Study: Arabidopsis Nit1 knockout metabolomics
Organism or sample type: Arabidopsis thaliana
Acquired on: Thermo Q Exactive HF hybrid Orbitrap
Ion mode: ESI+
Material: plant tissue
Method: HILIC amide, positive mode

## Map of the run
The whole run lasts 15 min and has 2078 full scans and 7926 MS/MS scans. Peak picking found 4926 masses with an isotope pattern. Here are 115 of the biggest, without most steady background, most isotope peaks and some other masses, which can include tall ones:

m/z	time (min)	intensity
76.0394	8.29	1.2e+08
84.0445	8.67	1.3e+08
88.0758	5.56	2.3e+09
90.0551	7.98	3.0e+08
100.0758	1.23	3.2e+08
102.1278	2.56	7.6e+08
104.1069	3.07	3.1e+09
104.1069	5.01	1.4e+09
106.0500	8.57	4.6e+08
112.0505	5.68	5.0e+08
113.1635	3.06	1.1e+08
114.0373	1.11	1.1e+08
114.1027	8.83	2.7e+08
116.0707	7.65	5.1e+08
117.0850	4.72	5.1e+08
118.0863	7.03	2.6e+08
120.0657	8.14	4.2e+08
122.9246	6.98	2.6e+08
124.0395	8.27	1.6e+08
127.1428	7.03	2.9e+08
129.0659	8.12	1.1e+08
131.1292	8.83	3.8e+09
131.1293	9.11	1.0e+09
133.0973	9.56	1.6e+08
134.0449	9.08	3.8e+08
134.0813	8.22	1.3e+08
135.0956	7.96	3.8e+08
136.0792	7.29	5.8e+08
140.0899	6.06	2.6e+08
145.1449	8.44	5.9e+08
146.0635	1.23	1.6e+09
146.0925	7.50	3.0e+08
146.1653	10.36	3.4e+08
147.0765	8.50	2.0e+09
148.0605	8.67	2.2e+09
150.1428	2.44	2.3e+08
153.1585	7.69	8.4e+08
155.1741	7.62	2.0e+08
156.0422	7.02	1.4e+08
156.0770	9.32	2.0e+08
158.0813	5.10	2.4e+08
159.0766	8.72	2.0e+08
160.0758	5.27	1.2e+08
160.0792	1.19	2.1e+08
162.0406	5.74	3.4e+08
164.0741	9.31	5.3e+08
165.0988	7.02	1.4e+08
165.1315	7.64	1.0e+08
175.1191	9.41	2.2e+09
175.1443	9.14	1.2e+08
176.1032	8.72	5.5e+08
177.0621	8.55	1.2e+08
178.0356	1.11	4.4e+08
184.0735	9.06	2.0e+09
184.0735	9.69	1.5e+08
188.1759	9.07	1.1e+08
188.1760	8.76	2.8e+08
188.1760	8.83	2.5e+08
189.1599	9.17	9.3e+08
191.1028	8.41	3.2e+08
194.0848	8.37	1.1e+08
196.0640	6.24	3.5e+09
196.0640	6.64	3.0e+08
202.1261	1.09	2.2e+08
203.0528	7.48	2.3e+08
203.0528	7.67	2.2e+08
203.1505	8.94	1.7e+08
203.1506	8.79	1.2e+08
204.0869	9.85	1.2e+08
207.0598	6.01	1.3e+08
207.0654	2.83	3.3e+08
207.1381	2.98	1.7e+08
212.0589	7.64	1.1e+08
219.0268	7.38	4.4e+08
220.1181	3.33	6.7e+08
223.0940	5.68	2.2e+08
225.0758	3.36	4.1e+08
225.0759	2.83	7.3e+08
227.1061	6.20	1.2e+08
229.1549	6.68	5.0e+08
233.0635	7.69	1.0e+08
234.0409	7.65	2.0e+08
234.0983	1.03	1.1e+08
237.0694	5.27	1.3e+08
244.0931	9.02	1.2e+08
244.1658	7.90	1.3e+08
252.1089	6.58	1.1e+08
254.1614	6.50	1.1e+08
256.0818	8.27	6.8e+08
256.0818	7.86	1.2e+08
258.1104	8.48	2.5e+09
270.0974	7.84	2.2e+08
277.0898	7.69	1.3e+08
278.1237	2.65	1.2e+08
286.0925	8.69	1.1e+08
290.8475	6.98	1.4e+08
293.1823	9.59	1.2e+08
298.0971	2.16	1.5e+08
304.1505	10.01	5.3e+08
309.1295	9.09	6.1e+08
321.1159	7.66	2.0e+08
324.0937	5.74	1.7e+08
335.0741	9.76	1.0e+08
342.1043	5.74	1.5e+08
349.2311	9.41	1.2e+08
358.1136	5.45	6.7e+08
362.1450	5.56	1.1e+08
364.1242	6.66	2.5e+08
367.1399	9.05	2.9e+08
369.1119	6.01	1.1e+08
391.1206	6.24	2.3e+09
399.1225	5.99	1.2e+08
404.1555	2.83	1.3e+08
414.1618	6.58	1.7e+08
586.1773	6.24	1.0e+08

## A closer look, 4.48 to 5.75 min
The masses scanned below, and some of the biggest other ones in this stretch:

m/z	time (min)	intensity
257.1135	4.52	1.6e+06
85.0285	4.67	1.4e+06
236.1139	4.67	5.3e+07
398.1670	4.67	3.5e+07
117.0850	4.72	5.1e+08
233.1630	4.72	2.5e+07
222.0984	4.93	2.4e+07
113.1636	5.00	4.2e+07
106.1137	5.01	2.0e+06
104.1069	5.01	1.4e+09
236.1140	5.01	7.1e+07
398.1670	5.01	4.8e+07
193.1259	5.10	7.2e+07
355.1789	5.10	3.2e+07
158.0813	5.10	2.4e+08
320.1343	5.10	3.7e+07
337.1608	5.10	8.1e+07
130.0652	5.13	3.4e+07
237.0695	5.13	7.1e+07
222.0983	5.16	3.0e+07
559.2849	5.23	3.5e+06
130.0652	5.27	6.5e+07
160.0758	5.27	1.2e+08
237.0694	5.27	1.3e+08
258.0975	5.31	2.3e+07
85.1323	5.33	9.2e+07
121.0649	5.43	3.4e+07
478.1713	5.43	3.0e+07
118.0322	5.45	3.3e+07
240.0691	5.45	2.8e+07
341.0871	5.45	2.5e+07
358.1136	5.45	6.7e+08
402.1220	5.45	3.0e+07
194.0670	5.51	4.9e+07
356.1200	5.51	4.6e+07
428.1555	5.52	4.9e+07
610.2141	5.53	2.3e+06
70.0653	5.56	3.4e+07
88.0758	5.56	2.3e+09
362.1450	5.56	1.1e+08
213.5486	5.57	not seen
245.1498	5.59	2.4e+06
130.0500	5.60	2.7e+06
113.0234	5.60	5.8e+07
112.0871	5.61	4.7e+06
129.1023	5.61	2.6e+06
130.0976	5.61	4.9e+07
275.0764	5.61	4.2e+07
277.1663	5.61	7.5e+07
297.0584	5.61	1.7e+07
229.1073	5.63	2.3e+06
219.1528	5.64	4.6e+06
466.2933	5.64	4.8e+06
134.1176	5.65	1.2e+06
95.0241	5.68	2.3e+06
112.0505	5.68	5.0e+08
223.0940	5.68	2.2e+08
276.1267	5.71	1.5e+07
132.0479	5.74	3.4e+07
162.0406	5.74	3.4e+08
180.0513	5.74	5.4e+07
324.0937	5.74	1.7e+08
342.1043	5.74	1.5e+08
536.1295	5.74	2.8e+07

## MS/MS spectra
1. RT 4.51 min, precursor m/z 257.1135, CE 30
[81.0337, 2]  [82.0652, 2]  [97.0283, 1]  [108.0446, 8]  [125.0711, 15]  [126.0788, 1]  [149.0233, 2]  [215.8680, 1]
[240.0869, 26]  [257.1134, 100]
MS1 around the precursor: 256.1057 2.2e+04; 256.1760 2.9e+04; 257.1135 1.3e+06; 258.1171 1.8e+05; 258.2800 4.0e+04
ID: Tentatively 1-(beta-Ribofuranosyl)-1,4-dihydronicotinamide, NC(=O)C1=CN(C2OC(CO)C(O)C2O)C=CC1 (C11H16N2O5, [M+H]+).
Possible structures for C11H16N2O5 [M+H]+ (probability):
  59% 1-(beta-Ribofuranosyl)-1,4-dihydronicotinamide, NC(=O)C1=CN(C2OC(CO)C(O)C2O)C=CC1
  3% NC(=O)C1=CN(C2(O)COC(CO)C2O)C=CC1
  38% something else
Peak formulas, by exact mass:
  81.0337: C5H5O+
  82.0652: C5H8N+
  97.0283: C5H5O2+
  108.0446: C6H6NO+
  125.0711: C6H9N2O+
  149.0233: C8H5O3+
  240.0869: C11H14NO5+
  257.1134: precursor

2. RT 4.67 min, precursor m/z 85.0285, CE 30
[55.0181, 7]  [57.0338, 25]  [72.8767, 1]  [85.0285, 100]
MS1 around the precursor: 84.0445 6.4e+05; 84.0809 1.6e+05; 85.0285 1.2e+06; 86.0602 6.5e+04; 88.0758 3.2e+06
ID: C4H5O2+; most likely C4H4O2 as [M+H]+. No structure assigned.
Possible structures for C4H4O2 [M+H]+ (probability):
  21% 2(5H)-Furanone, O=C1C=CCO1
  21% 2-oxabicyclo[1.1.1]pentan-4-one, O=C1C2CC1O2
  3% 2H-oxete-2-carbaldehyde, O=CC1C=CO1
  55% something else
Peak formulas, by exact mass:
  55.0181: C3H3O+
  57.0338: C3H5O+
  85.0285: precursor

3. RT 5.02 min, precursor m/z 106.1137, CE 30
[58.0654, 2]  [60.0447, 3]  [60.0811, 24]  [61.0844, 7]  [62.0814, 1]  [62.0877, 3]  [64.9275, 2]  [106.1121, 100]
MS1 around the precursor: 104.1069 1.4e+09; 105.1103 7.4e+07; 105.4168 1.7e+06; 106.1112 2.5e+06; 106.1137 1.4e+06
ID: [M]+ of C5H14NO, probably Choline, C[N+](C)(C)CCO. Likely class: Organonitrogen compounds. The selected precursor is its M+2 isotope peak.

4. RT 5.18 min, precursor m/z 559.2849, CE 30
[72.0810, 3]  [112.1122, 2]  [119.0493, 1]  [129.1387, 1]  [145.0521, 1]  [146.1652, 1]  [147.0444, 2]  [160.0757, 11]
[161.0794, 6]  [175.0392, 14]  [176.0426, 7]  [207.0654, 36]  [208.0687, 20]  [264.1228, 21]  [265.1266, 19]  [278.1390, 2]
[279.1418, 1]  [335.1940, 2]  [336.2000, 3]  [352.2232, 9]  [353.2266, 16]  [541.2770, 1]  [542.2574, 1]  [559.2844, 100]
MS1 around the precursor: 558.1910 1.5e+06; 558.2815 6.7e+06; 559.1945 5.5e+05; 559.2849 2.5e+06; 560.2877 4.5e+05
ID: C29H40N3O8+; most likely C29H39N3O8 as [M+H]+. No structure assigned. The selected precursor is its M+1 isotope peak.

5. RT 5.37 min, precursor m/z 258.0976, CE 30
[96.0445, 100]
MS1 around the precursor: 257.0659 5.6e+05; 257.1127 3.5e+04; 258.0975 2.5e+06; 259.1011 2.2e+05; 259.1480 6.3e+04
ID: The ion is C11H16NO6+.
Peak formulas, by exact mass:
  96.0445: C5H6NO+

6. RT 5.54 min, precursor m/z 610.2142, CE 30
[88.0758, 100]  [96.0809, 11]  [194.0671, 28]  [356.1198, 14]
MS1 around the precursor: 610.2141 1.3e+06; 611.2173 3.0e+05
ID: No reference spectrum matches. No formula scored well. By mass alone: 96.0809 C6H10N+, 88.0758 C4H10NO+.

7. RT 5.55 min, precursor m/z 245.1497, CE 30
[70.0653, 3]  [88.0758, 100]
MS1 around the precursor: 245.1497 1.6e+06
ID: The ion is C11H21N2O4+.
Peak formulas, by exact mass:
  88.0758: C4H10NO+

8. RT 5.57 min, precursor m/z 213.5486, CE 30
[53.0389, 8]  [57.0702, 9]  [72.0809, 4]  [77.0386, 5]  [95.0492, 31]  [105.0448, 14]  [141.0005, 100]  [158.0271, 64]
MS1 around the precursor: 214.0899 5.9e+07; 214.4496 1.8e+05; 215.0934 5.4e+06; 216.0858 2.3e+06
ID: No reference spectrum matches. No formula scored well.

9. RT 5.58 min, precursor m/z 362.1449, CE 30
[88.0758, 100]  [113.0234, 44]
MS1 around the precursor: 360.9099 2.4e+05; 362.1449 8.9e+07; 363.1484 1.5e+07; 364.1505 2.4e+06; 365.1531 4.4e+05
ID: Tentative composition C15H24NO9+.
Peak formulas, by exact mass:
  88.0758: C4H10NO+
  113.0234: C5H5O3+

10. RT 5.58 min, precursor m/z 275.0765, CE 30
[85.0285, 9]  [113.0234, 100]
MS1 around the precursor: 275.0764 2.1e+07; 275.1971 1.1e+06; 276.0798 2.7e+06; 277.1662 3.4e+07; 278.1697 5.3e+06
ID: [M+H]+ of C11H14O8; a weak lead is Erigeroside, O=c1ccocc1OC1OC(CO)C(O)C(O)C1O or something close to it.
Peak formulas, by exact mass:
  85.0285: C4H5O2+
  113.0234: C5H5O3+

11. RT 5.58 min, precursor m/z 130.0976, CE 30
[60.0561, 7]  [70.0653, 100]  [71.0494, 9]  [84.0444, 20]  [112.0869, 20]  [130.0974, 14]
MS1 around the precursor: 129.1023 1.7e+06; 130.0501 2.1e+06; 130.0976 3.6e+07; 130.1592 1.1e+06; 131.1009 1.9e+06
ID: C5H12N3O+; most likely C5H11N3O as [M+H]+. No structure assigned.
Possible structures for C5H11N3O [M+H]+ (probability):
  18% 4-guanidinobutanal, N=C(N)NCCCC=O
  15% 2-hydroxypyrrolidine-1-carboximidamide, N=C(N)N1CCCC1O
  67% something else
Peak formulas, by exact mass:
  70.0653: C4H8N+
  71.0494: C4H7O+
  84.0444: C4H6NO+
  112.0869: C5H10N3+
  130.0974: precursor

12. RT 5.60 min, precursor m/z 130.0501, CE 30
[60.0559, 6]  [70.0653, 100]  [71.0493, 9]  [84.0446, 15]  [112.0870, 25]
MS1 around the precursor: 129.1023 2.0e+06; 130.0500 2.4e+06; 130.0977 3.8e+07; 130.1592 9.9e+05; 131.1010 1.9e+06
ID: The ion is C5H8NO3+.
Possible structures (probability):
  22% Pyroglutamic acid, O=C1CCC(C(=O)O)N1 as [M+H]+
  9% glutamic acid, NC(CCC(=O)O)C(=O)O as [M+H-H2O]+
  4% 4-Oxoproline, O=C1CNC(C(=O)O)C1 as [M+H]+
  65% something else
Peak formulas, by exact mass:
  71.0493: C4H7O+
  84.0446: C4H6NO+

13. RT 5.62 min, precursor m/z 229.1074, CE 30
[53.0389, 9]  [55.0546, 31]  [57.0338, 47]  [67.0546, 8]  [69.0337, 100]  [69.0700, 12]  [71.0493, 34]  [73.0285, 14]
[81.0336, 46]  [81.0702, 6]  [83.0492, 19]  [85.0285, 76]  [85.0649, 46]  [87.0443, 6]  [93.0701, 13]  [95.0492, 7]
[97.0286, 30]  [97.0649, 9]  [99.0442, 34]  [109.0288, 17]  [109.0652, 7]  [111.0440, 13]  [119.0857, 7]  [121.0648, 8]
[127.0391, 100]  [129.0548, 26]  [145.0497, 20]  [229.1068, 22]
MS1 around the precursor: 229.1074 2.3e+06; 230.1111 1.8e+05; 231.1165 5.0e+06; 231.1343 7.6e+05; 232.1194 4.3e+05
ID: The ion is C11H17O5+.
Peak formulas, by exact mass:
  53.0389: C4H5+
  55.0546: C4H7+
  57.0338: C3H5O+
  67.0546: C5H7+
  69.0337: C4H5O+
  69.0700: C5H9+
  71.0493: C4H7O+
  73.0285: C3H5O2+
  81.0336: C5H5O+
  81.0702: C6H9+
  83.0492: C5H7O+
  85.0285: C4H5O2+
  85.0649: C5H9O+
  87.0443: C4H7O2+
  93.0701: C7H9+
  95.0492: C6H7O+
  97.0286: C5H5O2+
  97.0649: C6H9O+
  99.0442: C5H7O2+
  109.0288: C6H5O2+
  109.0652: C7H9O+
  111.0440: C6H7O2+
  119.0857: C9H11+
  121.0648: C8H9O+
  127.0391: C6H7O3+
  129.0548: C6H9O3+
  145.0497: C6H9O4+
  229.1068: precursor

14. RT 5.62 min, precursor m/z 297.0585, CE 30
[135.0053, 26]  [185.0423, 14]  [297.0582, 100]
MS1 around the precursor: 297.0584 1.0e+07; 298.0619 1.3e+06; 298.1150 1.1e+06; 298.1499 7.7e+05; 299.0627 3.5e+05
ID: Comes out with scan 10, and the two masses fit one molecule, C11H14O8, as [M+H]+ there and [M+Na]+ here. The ion is then C11H14NaO8+.
Possible structures for C11H14O8 [M+Na]+ (probability):
  49% Erigeroside, O=c1ccocc1OC1OC(CO)C(O)C(O)C1O
  51% something else
Peak formulas, by exact mass:
  135.0053: C5H4NaO3+
  185.0423: C6H10NaO5+
  297.0582: precursor

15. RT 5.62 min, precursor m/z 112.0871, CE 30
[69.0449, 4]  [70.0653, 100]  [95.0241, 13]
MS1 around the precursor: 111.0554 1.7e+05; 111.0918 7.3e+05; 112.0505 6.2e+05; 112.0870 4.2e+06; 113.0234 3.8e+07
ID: Appears at about the same time as scan 11, and together they fit one molecule, C5H11N3O, as [M+H]+ there and [M+H-H2O]+ here. The ion is then C5H10N3+.
Peak formulas, by exact mass:
  69.0449: C3H5N2+
  70.0653: C4H8N+

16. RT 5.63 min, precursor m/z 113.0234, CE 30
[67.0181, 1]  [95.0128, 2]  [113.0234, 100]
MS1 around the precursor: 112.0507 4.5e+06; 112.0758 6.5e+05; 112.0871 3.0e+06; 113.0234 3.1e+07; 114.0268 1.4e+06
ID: Appears at about the same time as scan 10, which has this ion among its fragments, so it may be a piece broken off in the ion source. Going by this scan only: C5H5O3+; most likely C5H4O3 as [M+H]+. No structure assigned.
Possible structures for C5H4O3 [M+H]+ (probability):
  9% 3-Hydroxy-4H-pyran-4-one, O=c1ccocc1O
  4% 3-hydroxy-2H-pyran-2-one, O=c1occcc1O
  4% 5-hydroxypyran-2-one, O=c1ccc(O)co1
  83% something else
Peak formulas, by exact mass:
  67.0181: C4H3O+
  95.0128: C5H3O2+
  113.0234: precursor

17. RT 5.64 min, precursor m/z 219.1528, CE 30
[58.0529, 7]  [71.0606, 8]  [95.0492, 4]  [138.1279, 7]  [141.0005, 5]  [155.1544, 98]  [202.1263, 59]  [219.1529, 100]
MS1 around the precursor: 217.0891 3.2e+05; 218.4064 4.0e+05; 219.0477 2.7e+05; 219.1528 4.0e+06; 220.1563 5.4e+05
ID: C10H23N2OS+; most likely C10H22N2OS as [M+H]+. No structure assigned.
Possible structures for C10H22N2OS [M+H]+ (probability):
  19% C[S+]([O-])CCCCCCCCC(=N)N (in silico)
  3% C[S+]([O-])CCCCCCCCC=NN (in silico)
  78% something else
Peak formulas, by exact mass:
  71.0606: C3H7N2+
  138.1279: C9H16N+
  155.1544: C9H19N2+
  202.1263: C10H20NOS+
  219.1529: precursor

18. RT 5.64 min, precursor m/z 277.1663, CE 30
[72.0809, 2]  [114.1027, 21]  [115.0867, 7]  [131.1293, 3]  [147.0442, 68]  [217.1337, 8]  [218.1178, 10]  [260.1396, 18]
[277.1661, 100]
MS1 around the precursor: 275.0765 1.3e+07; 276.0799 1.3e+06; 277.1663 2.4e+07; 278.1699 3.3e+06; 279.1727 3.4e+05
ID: [M+H]+ of C14H20N4O2. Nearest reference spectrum Coumaroyl agmatine, NC(N)=NCCCCNC(=O)C=Cc1ccc(O)cc1; the fit is partial, so an isomer is as likely.
Peak formulas, by exact mass:
  72.0809: C4H10N+
  114.1027: C5H12N3+
  115.0867: C5H11N2O+
  131.1293: C5H15N4+
  147.0442: C9H7O2+
  217.1337: C13H17N2O+
  218.1178: C13H16NO2+
  260.1396: C14H18N3O2+
  277.1661: precursor

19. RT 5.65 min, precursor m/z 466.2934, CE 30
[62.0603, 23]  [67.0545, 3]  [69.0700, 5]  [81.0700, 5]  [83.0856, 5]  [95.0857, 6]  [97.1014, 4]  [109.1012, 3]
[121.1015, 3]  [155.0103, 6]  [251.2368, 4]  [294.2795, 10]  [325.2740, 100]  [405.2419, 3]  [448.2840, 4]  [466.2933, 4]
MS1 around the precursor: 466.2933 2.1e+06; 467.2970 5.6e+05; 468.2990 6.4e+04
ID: Lipid: LPE 17:1 (C22H44NO7P, [M+H]+). Double-bond position and branching are not determined.
Peak formulas, by exact mass:
  62.0603: C2H8NO+
  69.0700: C5H9+
  81.0700: C6H9+
  83.0856: C6H11+
  95.0857: C7H11+
  155.0103: C3H8O5P+
  294.2795: C19H36NO+
  325.2740: C20H37O3+
  448.2840: C22H43NO6P+
  466.2933: precursor

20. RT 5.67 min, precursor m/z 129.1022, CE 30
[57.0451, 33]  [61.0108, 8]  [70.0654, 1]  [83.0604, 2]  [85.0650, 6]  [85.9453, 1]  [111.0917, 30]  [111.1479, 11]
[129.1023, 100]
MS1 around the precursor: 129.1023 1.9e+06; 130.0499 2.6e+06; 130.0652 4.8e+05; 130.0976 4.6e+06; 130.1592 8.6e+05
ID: The ion is C6H13N2O+.
Peak formulas, by exact mass:
  57.0451: C2H5N2+
  83.0604: C4H7N2+
  85.0650: C5H9O+
  111.0917: C6H11N2+
  129.1023: precursor

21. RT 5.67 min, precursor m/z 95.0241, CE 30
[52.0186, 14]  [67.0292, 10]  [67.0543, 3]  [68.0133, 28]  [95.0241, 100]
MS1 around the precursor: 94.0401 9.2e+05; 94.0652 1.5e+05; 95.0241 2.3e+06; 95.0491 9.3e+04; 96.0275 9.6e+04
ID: The ion is C4H3N2O+.
Peak formulas, by exact mass:
  52.0186: C3H2N+
  67.0292: C3H3N2+
  68.0133: C3H2NO+
  95.0241: precursor

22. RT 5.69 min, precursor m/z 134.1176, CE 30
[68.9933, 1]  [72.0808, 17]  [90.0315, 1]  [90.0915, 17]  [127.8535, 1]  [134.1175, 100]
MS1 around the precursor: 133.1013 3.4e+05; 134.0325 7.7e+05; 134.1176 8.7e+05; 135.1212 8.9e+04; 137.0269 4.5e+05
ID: The ion is C6H16NO2+.
Possible structures for C6H16NO2 [M]+ (probability):
  14% bis(2-hydroxyethyl)-dimethylazanium, C[N+](C)(CCO)CCO
  86% something else
Peak formulas, by exact mass:
  72.0808: C4H10N+
  90.0915: C4H12NO+
  134.1175: precursor

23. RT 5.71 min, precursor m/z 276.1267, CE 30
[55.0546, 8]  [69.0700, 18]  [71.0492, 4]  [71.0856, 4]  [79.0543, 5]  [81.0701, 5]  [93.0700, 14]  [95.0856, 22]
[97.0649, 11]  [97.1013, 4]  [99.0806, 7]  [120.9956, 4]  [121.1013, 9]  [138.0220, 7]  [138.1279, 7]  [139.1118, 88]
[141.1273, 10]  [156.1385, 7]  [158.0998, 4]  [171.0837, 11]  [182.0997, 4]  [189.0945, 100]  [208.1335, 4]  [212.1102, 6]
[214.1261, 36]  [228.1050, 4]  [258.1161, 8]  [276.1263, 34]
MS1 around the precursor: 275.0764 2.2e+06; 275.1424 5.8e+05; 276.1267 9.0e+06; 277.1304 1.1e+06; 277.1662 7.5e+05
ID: The ion is C12H22NO4S+. Likely class: Carboxylic acids and derivatives.
Peak formulas, by exact mass:
  55.0546: C4H7+
  69.0700: C5H9+
  71.0856: C5H11+
  79.0543: C6H7+
  81.0701: C6H9+
  93.0700: C7H9+
  95.0856: C7H11+
  97.0649: C6H9O+
  99.0806: C6H11O+
  121.1013: C9H13+
  138.0220: C3H8NO3S+
  138.1279: C9H16N+
  139.1118: C9H15O+
  141.1273: C9H17O+
  156.1385: C9H18NO+
  171.0837: C9H15OS+
  189.0945: C9H17O2S+
  212.1102: C11H18NOS+
  214.1261: C11H20NOS+
  228.1050: C11H18NO2S+
  258.1161: C12H20NO3S+
  276.1263: precursor

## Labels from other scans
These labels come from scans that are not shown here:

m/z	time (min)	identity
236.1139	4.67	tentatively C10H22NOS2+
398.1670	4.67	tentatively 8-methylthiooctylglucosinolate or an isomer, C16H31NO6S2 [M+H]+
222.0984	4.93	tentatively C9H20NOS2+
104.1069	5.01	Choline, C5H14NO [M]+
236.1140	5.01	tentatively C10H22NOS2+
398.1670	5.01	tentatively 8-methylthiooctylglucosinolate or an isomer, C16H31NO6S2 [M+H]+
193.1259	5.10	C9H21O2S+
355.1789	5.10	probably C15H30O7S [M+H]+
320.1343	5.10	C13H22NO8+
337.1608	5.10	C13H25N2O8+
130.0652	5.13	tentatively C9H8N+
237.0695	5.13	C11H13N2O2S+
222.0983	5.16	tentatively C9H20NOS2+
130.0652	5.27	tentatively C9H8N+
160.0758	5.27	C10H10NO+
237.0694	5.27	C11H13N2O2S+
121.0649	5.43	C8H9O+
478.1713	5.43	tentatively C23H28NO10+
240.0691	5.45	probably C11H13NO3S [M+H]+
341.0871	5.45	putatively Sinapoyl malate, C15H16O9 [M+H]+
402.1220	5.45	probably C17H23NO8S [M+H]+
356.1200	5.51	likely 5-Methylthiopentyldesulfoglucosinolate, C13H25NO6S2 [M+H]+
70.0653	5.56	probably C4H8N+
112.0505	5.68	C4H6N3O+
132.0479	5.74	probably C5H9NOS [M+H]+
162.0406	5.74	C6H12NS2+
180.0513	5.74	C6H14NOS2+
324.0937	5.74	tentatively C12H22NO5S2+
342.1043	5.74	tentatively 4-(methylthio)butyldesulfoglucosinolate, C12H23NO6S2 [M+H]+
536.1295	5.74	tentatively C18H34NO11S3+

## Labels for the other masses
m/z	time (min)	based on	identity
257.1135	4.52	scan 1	tentatively 1-(beta-Ribofuranosyl)-1,4-dihydronicotinamide, C11H16N2O5 [M+H]+
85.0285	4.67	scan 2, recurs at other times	probably C4H4O2 [M+H]+ (perhaps background, or a peak's tail)
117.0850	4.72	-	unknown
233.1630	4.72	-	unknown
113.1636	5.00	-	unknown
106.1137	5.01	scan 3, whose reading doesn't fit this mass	unknown
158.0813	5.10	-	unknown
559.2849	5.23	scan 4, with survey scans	probably an isotope peak of 558.2816
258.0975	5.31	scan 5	C11H16NO6+
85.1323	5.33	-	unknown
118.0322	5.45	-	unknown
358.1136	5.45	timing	probably [M+NH4]+ of the molecule that gives 341.0871 (putatively Sinapoyl malate)
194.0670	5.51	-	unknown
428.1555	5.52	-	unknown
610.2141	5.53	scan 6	unknown
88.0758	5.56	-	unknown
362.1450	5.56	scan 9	tentatively C15H24NO9+
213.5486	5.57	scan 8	unknown
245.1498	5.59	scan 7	C11H21N2O4+
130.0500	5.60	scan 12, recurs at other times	C5H8NO3+ (perhaps background, or a peak's tail)
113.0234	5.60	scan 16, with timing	C5H5O3+, probably an in-source fragment of the molecule that gives 275.0764 (tentatively Erigeroside or an isomer)
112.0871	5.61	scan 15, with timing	probably [M+H-H2O]+ of the molecule that gives 130.0976 (C5H11N3O)
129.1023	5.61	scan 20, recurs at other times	C6H13N2O+ (perhaps background, or a peak's tail)
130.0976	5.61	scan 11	probably C5H11N3O [M+H]+
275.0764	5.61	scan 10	tentatively Erigeroside or an isomer, C11H14O8 [M+H]+
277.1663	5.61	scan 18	tentatively Coumaroyl agmatine or an isomer, C14H20N4O2 [M+H]+
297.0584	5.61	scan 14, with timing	probably [M+Na]+ of the molecule that gives 275.0764 (tentatively Erigeroside or an isomer)
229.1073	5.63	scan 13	C11H17O5+
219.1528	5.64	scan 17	probably C10H22N2OS [M+H]+
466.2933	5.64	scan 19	LPE 17:1, C22H44NO7P [M+H]+
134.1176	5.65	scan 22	C6H16NO2+
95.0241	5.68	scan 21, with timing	probably [M+H-NH3]+ of the molecule that gives 112.0505 (C4H5N3O)
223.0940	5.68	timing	probably [2M+H]+ of the molecule that gives 112.0505 (C4H5N3O)
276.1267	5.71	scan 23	C12H22NO4S+

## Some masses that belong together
- At 5.45 min, 2 masses probably come from one molecule, putatively Sinapoyl malate (C15H16O9): 341.0871 [M+H]+ and 358.1136 [M+NH4]+.
- At 5.61 min, 3 masses probably come from one molecule, tentatively Erigeroside or an isomer (C11H14O8): 275.0764 [M+H]+, 297.0584 [M+Na]+ and 113.0234 fragment.
- At 5.61 min, 2 masses probably come from one molecule, C5H11N3O: 130.0976 [M+H]+ and 112.0871 [M+H-H2O]+.
- At 5.68 min, 3 masses probably come from one molecule, C4H5N3O: 112.0505 [M+H]+, 223.0940 [2M+H]+ and 95.0241 [M+H-NH3]+.